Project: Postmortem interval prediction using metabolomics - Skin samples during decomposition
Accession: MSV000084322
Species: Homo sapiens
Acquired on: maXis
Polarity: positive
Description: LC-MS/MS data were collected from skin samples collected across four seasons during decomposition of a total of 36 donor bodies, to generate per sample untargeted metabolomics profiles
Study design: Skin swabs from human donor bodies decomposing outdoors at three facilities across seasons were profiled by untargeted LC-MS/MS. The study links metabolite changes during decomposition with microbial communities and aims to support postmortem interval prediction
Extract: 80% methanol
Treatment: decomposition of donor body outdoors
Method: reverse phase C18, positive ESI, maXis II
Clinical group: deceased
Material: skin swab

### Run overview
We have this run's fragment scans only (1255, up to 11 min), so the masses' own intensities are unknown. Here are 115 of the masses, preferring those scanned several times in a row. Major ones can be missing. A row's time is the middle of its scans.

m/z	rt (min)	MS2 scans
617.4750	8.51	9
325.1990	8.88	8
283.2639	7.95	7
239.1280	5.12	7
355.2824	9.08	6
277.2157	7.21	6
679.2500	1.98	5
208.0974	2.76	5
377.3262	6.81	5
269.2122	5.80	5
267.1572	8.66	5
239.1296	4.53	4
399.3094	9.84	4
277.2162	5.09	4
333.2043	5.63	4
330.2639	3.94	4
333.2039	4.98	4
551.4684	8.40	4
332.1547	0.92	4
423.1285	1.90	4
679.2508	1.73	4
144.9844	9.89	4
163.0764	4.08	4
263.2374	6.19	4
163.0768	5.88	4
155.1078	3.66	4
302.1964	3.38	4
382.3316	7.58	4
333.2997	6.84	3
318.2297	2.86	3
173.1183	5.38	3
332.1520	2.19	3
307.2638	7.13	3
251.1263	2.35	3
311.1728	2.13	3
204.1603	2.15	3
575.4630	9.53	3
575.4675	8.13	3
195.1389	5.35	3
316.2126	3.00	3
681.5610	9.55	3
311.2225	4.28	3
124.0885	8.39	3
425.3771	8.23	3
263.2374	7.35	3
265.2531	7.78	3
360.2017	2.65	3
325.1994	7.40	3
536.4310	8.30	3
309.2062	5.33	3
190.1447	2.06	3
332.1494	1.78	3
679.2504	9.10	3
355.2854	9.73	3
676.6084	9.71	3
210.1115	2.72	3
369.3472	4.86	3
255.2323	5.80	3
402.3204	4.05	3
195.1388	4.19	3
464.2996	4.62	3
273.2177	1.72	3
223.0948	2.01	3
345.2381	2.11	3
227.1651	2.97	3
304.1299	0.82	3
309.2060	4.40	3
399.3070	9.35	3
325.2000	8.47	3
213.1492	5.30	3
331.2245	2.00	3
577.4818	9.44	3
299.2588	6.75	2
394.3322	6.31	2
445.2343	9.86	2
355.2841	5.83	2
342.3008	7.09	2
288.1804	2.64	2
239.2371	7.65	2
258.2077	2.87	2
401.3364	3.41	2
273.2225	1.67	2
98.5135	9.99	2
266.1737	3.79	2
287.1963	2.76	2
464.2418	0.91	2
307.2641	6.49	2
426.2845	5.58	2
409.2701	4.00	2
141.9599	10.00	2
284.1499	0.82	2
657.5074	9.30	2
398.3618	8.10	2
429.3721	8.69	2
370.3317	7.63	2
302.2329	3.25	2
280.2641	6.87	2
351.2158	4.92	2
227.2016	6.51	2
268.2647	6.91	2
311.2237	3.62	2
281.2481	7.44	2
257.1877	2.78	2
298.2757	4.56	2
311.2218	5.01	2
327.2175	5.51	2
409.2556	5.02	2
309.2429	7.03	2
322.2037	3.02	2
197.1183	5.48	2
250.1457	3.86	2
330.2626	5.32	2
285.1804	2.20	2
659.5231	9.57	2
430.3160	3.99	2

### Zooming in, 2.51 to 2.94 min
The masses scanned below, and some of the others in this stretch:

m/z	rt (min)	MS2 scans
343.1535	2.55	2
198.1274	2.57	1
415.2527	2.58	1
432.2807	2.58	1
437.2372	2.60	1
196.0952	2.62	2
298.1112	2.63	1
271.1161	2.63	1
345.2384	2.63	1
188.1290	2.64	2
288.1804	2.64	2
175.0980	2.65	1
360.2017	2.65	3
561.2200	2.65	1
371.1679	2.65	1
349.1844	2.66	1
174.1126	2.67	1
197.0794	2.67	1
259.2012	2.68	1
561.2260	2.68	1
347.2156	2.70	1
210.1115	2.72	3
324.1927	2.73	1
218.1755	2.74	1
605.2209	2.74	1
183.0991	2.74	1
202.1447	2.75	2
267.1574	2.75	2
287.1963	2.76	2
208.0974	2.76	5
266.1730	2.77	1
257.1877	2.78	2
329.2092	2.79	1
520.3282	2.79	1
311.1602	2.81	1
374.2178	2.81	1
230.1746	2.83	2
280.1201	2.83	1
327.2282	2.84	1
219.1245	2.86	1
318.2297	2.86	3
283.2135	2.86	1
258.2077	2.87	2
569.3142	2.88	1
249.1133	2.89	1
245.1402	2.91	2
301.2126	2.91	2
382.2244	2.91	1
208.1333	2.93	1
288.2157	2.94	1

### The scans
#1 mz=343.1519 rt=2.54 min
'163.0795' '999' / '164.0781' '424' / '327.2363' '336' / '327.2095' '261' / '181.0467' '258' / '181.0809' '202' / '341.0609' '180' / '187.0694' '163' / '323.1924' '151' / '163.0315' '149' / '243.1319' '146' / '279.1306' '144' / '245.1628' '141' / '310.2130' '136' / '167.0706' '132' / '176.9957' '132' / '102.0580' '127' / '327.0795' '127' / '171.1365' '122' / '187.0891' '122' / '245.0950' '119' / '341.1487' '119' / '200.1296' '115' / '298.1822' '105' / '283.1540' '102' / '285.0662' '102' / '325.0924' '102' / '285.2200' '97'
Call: Ion formula C20H23O5+; adduct and structure open. A better scan would help confirm this. Much of the strong signal is not assigned to this ion.

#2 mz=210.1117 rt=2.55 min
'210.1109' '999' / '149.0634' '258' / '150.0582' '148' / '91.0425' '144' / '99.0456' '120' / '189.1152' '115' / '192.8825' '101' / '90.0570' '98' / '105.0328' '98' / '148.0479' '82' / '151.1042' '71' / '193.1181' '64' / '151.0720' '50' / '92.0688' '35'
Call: Ion formula C11H16NO3+; adduct and structure open. A better scan would help confirm this.

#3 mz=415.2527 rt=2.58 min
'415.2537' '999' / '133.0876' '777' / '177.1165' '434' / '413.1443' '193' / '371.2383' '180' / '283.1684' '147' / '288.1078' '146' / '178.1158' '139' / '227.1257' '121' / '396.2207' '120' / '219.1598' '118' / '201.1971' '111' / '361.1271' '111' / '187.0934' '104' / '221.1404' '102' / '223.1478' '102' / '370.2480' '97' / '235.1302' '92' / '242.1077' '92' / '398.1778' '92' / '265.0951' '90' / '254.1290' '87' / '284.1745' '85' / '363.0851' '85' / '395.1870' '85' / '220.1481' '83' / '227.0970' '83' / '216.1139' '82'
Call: Ion formula C18H39O10+; adduct and structure open. A better scan would help confirm this.

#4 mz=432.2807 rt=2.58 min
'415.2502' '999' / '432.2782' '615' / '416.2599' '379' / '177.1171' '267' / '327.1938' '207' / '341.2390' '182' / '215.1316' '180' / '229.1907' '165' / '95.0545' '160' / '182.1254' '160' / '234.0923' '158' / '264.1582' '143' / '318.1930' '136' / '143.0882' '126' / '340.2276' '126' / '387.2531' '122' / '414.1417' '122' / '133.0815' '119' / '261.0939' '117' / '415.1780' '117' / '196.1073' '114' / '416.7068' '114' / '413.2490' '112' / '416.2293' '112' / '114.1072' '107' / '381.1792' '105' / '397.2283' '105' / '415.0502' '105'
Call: Ion formula C18H42NO10+; adduct and structure open. A better scan would help confirm this.

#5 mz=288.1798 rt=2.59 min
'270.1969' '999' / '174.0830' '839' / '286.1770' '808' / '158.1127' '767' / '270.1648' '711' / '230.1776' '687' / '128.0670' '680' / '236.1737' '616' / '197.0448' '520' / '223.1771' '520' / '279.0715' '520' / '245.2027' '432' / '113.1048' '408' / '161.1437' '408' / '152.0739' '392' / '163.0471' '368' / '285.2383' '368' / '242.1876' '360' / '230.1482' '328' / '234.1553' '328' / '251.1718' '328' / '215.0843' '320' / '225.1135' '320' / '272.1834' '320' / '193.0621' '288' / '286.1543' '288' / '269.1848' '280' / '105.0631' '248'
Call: Ion formula C14H26NO5+; adduct and structure open. A better scan would help confirm this.

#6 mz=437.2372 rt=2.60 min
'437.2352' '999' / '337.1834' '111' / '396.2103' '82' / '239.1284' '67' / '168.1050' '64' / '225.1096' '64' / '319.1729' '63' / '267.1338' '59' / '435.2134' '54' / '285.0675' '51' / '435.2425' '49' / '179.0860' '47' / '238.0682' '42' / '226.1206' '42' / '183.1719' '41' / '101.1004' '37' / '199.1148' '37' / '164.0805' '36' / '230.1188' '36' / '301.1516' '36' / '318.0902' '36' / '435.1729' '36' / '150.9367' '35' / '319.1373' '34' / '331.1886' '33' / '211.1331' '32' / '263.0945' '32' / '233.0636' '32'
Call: Tentative composition C18H38NaO10+. This ion alone may not settle the call.

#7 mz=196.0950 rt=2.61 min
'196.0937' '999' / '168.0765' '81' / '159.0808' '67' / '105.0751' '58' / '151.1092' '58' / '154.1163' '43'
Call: Tentative composition C8H15NNaO3+. This ion alone may not settle the call.

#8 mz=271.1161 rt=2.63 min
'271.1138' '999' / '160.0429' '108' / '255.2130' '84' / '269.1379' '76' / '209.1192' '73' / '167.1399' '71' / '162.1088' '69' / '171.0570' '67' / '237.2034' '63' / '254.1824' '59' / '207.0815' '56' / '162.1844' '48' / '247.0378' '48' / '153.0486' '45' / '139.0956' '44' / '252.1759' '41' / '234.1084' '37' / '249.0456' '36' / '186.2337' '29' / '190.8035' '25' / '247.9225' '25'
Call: Ion formula C11H20NaO6+; adduct and structure open. This ion alone may not settle the call.

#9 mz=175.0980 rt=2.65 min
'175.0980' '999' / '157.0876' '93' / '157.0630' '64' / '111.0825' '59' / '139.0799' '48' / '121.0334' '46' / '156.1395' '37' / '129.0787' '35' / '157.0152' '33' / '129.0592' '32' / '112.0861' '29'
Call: Ion formula C8H15O4+; adduct and structure open. A better scan would help confirm this.

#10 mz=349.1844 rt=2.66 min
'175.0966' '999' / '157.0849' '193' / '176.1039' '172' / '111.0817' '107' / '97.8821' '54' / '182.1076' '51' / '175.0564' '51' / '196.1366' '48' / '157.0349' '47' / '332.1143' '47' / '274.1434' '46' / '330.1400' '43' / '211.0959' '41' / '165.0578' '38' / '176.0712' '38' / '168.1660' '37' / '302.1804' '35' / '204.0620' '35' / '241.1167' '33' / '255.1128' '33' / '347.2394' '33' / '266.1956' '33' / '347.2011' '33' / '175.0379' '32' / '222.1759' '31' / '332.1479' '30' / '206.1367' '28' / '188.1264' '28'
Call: Tentatively Suberic acid, O=C(O)CCCCCCC(=O)O (C8H14O4, [2M+H]+). This ion alone may not settle the call. Estimated probability 0.51.
Peak assignments:
- 111.0817 = C7H11O+
- 157.0849 = C8H13O3+ (loss of C8H16O5)
- 175.0966 = C8H15O4+ (loss of C8H14O4)

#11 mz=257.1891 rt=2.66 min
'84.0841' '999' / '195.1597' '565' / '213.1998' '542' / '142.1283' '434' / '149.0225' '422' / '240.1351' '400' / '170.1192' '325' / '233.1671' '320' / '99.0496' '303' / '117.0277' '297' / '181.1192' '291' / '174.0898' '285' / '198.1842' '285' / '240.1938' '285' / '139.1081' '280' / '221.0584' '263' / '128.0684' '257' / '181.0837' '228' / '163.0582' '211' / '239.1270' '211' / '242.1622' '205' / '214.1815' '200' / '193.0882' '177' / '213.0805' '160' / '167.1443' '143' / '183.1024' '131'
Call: Losses from the precursor: CO2 to 213.1998. Small ions: 170.1192 C9H16NO2+. No confident formula. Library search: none.

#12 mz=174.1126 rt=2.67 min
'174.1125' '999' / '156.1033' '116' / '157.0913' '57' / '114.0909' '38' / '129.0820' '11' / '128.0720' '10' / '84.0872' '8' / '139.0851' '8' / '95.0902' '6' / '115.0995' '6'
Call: C8H16NO3+; most likely C8H15NO3 as [M+H]+. No structure assigned. Estimated probability 0.87.
Candidates, with the chance of each:
- 1-methyl-4-oxocyclohexane-1-carboxylic acid, CC1(C(=O)O)CCC(=O)CC1 as [M+NH4]+ 0.13
- N-(3-hydroxypropyl)-N-methyl-3-oxobutanamide, CC(=O)CC(=O)N(C)CCCO as [M+H]+ 0.05
- other 0.82
Peak assignments:
- 114.0909 = C6H12NO+ (loss of C2H4O2)
- 128.0720 = C6H10NO2+ (loss of C2H6O)
- 156.1033 = C8H14NO2+ (loss of H2O)
- 174.1125 = C8H16NO3+ (precursor)

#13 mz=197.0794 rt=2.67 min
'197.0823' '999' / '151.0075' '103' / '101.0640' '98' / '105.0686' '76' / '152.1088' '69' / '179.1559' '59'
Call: Elutes with scan 10, and together they fit one molecule, C8H14O4, as [2M+H]+ there and [M+Na]+ here. Going by this scan only: Tentative composition C10H13O4+. A better scan would help confirm this.

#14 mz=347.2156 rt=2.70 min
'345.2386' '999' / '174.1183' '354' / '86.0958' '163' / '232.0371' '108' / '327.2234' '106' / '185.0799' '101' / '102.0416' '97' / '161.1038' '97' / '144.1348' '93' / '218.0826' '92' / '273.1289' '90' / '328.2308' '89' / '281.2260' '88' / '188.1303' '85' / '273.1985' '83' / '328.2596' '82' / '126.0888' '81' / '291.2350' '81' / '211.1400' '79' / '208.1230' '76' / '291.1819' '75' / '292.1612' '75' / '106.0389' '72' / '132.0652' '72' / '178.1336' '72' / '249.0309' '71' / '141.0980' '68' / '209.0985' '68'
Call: Small ions: 132.0652 C5H10NO3+, 86.0958 C5H12N+. Possible markers: 86.0958 (leucine or isoleucine immonium). No confident formula. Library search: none.

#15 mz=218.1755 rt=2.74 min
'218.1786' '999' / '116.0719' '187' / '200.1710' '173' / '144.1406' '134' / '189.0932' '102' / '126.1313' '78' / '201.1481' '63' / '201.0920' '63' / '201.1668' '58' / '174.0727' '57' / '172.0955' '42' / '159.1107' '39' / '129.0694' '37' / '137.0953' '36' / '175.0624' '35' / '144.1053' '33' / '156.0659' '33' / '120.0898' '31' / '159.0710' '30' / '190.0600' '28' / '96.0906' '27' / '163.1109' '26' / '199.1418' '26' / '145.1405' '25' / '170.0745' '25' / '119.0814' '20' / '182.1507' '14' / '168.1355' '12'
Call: Losses from the precursor: NH3 to 201.1481. Small ions: 116.0719 C5H10NO2+. No confident formula. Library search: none.

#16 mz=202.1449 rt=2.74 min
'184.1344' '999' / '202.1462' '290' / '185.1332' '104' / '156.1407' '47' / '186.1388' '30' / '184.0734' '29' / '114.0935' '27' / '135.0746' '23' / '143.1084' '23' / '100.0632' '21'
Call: Ion formula C10H20NO3+; adduct and structure open. A better scan would help confirm this. Estimated probability 0.94.
Peak assignments:
- 184.1344 = C10H18NO2+ (loss of H2O)
- 202.1462 = C10H20NO3+ (precursor)

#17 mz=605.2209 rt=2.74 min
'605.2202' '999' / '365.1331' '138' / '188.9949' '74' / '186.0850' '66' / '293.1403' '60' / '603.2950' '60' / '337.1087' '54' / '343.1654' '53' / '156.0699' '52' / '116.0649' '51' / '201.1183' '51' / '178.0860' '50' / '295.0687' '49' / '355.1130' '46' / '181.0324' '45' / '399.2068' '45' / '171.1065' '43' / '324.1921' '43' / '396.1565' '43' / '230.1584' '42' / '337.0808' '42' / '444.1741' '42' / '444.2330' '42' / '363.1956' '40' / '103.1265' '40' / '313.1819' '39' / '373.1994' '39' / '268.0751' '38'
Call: Tentatively Lyoniresinol 9'-glucoside, COc1cc(C2c3c(cc(OC)c(O)c3OC)CC(CO)C2COC2OC(CO)C(O)C(O)C2O)cc(OC)c1O or a related isomer (C28H38O13, [M+Na]+). A better scan would help confirm this. Estimated probability 0.52.
Peak assignments:
- 181.0324 = C5H9O7+
- 293.1403 = C16H21O5+
- 295.0687 = C10H15O10+
- 313.1819 = C20H25O3+
- 337.1087 = C11H22NaO10+
- 343.1654 = C22H24NaO2+
- 355.1130 = C18H20NaO6+
- 605.2202 = C28H38NaO13+ (precursor)

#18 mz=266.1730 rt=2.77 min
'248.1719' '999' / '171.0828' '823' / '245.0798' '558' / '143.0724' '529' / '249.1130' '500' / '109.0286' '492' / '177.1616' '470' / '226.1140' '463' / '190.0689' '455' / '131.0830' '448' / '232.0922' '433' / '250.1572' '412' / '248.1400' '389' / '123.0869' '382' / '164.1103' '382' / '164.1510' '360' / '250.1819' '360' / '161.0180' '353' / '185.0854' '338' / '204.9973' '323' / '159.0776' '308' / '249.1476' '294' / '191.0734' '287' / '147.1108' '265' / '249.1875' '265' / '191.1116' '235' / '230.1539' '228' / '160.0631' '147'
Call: Losses from the precursor: NH3 to 249.1476, 2 H2O to 230.1539. No confident formula. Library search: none.

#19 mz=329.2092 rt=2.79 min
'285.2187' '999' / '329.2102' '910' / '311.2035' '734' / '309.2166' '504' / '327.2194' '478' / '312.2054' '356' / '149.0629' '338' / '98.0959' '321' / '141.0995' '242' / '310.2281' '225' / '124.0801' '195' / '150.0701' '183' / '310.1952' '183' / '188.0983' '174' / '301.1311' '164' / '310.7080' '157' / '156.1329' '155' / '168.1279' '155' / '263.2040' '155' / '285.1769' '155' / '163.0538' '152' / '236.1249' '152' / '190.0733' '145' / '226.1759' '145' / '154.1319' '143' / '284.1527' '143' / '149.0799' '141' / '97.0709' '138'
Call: Losses from the precursor: CO2 to 285.2187, C2H7N to 284.1527. Small ions: 98.0959 C6H12N+. No confident formula. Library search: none.

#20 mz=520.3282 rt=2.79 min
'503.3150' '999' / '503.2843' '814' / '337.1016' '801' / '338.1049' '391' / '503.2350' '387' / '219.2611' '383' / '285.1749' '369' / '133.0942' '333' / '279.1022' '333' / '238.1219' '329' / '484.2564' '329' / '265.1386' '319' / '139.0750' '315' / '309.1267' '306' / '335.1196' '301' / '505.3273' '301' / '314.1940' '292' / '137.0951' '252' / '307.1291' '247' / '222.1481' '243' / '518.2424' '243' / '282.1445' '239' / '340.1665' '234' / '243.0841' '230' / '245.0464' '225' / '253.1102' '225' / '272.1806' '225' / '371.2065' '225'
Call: Tentative composition C22H50NO12+. A better scan would help confirm this. Much of the strong signal is not assigned to this ion.

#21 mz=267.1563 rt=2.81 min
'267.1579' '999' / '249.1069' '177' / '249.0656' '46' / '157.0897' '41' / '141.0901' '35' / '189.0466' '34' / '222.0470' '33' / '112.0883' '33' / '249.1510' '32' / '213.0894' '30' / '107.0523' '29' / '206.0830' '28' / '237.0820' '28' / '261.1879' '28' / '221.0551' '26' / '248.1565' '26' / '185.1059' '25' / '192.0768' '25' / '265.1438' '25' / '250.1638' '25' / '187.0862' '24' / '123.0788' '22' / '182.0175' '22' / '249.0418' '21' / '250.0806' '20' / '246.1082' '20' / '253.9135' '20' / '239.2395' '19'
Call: Tentative composition C15H23O4+. A better scan would help confirm this.

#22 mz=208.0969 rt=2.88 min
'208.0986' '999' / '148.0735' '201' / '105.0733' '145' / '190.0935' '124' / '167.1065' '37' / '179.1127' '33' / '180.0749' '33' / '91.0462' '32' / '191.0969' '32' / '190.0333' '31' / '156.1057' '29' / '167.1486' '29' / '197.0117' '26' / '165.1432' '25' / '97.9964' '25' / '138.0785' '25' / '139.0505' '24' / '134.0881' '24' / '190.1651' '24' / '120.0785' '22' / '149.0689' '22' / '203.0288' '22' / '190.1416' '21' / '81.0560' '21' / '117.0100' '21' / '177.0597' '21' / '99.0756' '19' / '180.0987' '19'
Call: Ion formula C11H14NO3+; adduct and structure open. A better scan would help confirm this.

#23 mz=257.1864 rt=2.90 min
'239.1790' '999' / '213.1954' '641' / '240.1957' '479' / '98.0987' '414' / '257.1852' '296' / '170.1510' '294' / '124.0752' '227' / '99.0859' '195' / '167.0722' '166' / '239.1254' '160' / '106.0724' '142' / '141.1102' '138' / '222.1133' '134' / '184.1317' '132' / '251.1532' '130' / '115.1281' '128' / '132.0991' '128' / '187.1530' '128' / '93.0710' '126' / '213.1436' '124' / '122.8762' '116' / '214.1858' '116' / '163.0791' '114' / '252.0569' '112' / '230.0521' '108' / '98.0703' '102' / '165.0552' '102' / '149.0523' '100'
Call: Losses from the precursor: CO2 to 213.1954. Small ions: 93.0710 C7H9+. No confident formula. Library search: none.

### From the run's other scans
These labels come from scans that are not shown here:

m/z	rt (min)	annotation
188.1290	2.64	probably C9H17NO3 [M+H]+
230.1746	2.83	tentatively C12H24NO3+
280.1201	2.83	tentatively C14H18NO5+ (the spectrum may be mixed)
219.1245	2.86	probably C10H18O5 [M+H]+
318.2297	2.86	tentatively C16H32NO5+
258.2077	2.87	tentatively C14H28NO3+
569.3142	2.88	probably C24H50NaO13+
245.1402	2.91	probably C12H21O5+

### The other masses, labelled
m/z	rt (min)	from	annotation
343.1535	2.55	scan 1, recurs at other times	probably C20H23O5+ (the spectrum may be mixed) (perhaps background, or a peak's tail)
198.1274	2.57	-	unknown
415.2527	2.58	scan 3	probably C18H39O10+
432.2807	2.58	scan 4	probably C18H42NO10+
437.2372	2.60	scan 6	tentatively C18H38NaO10+
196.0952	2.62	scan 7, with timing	probably [M+Na]+ of the molecule that gives 174.1126 (C8H15NO3)
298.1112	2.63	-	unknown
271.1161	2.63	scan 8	probably C11H20NaO6+
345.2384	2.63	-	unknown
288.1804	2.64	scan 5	probably C14H26NO5+
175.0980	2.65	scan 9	probably C8H15O4+
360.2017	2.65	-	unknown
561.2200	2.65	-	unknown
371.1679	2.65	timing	probably [2M+Na]+ of the molecule that gives 349.1844 (tentatively Suberic acid)
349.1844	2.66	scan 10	tentatively Suberic acid, C8H14O4 [2M+H]+
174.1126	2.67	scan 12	probably C8H15NO3 [M+H]+
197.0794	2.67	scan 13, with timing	tentatively C10H13O4+, though it may just be [M+Na]+ of the molecule that gives 349.1844 (tentatively Suberic acid)
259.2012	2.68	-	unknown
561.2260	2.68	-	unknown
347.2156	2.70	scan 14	unknown
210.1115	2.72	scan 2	probably C11H16NO3+
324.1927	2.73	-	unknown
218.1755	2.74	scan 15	unknown
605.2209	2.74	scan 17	tentatively Lyoniresinol 9'-glucoside or an isomer, C28H38O13 [M+Na]+
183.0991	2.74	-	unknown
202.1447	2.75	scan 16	probably C10H20NO3+
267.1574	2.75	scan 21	tentatively C15H23O4+
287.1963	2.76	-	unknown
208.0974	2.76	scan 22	probably C11H14NO3+
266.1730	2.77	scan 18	unknown
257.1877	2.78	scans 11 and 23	unknown
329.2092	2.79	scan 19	unknown
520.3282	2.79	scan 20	tentatively C22H50NO12+ (the spectrum may be mixed)
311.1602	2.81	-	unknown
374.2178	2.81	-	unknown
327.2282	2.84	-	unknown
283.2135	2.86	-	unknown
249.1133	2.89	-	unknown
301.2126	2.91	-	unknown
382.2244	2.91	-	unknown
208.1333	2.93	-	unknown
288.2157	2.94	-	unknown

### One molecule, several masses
- At 2.66 min, 2 masses probably come from one molecule, tentatively Suberic acid (C8H14O4): 349.1844 [2M+H]+ and 371.1679 [2M+Na]+.
- At 2.67 min, 2 masses probably come from one molecule, C8H15NO3: 174.1126 [M+H]+ and 196.0952 [M+Na]+.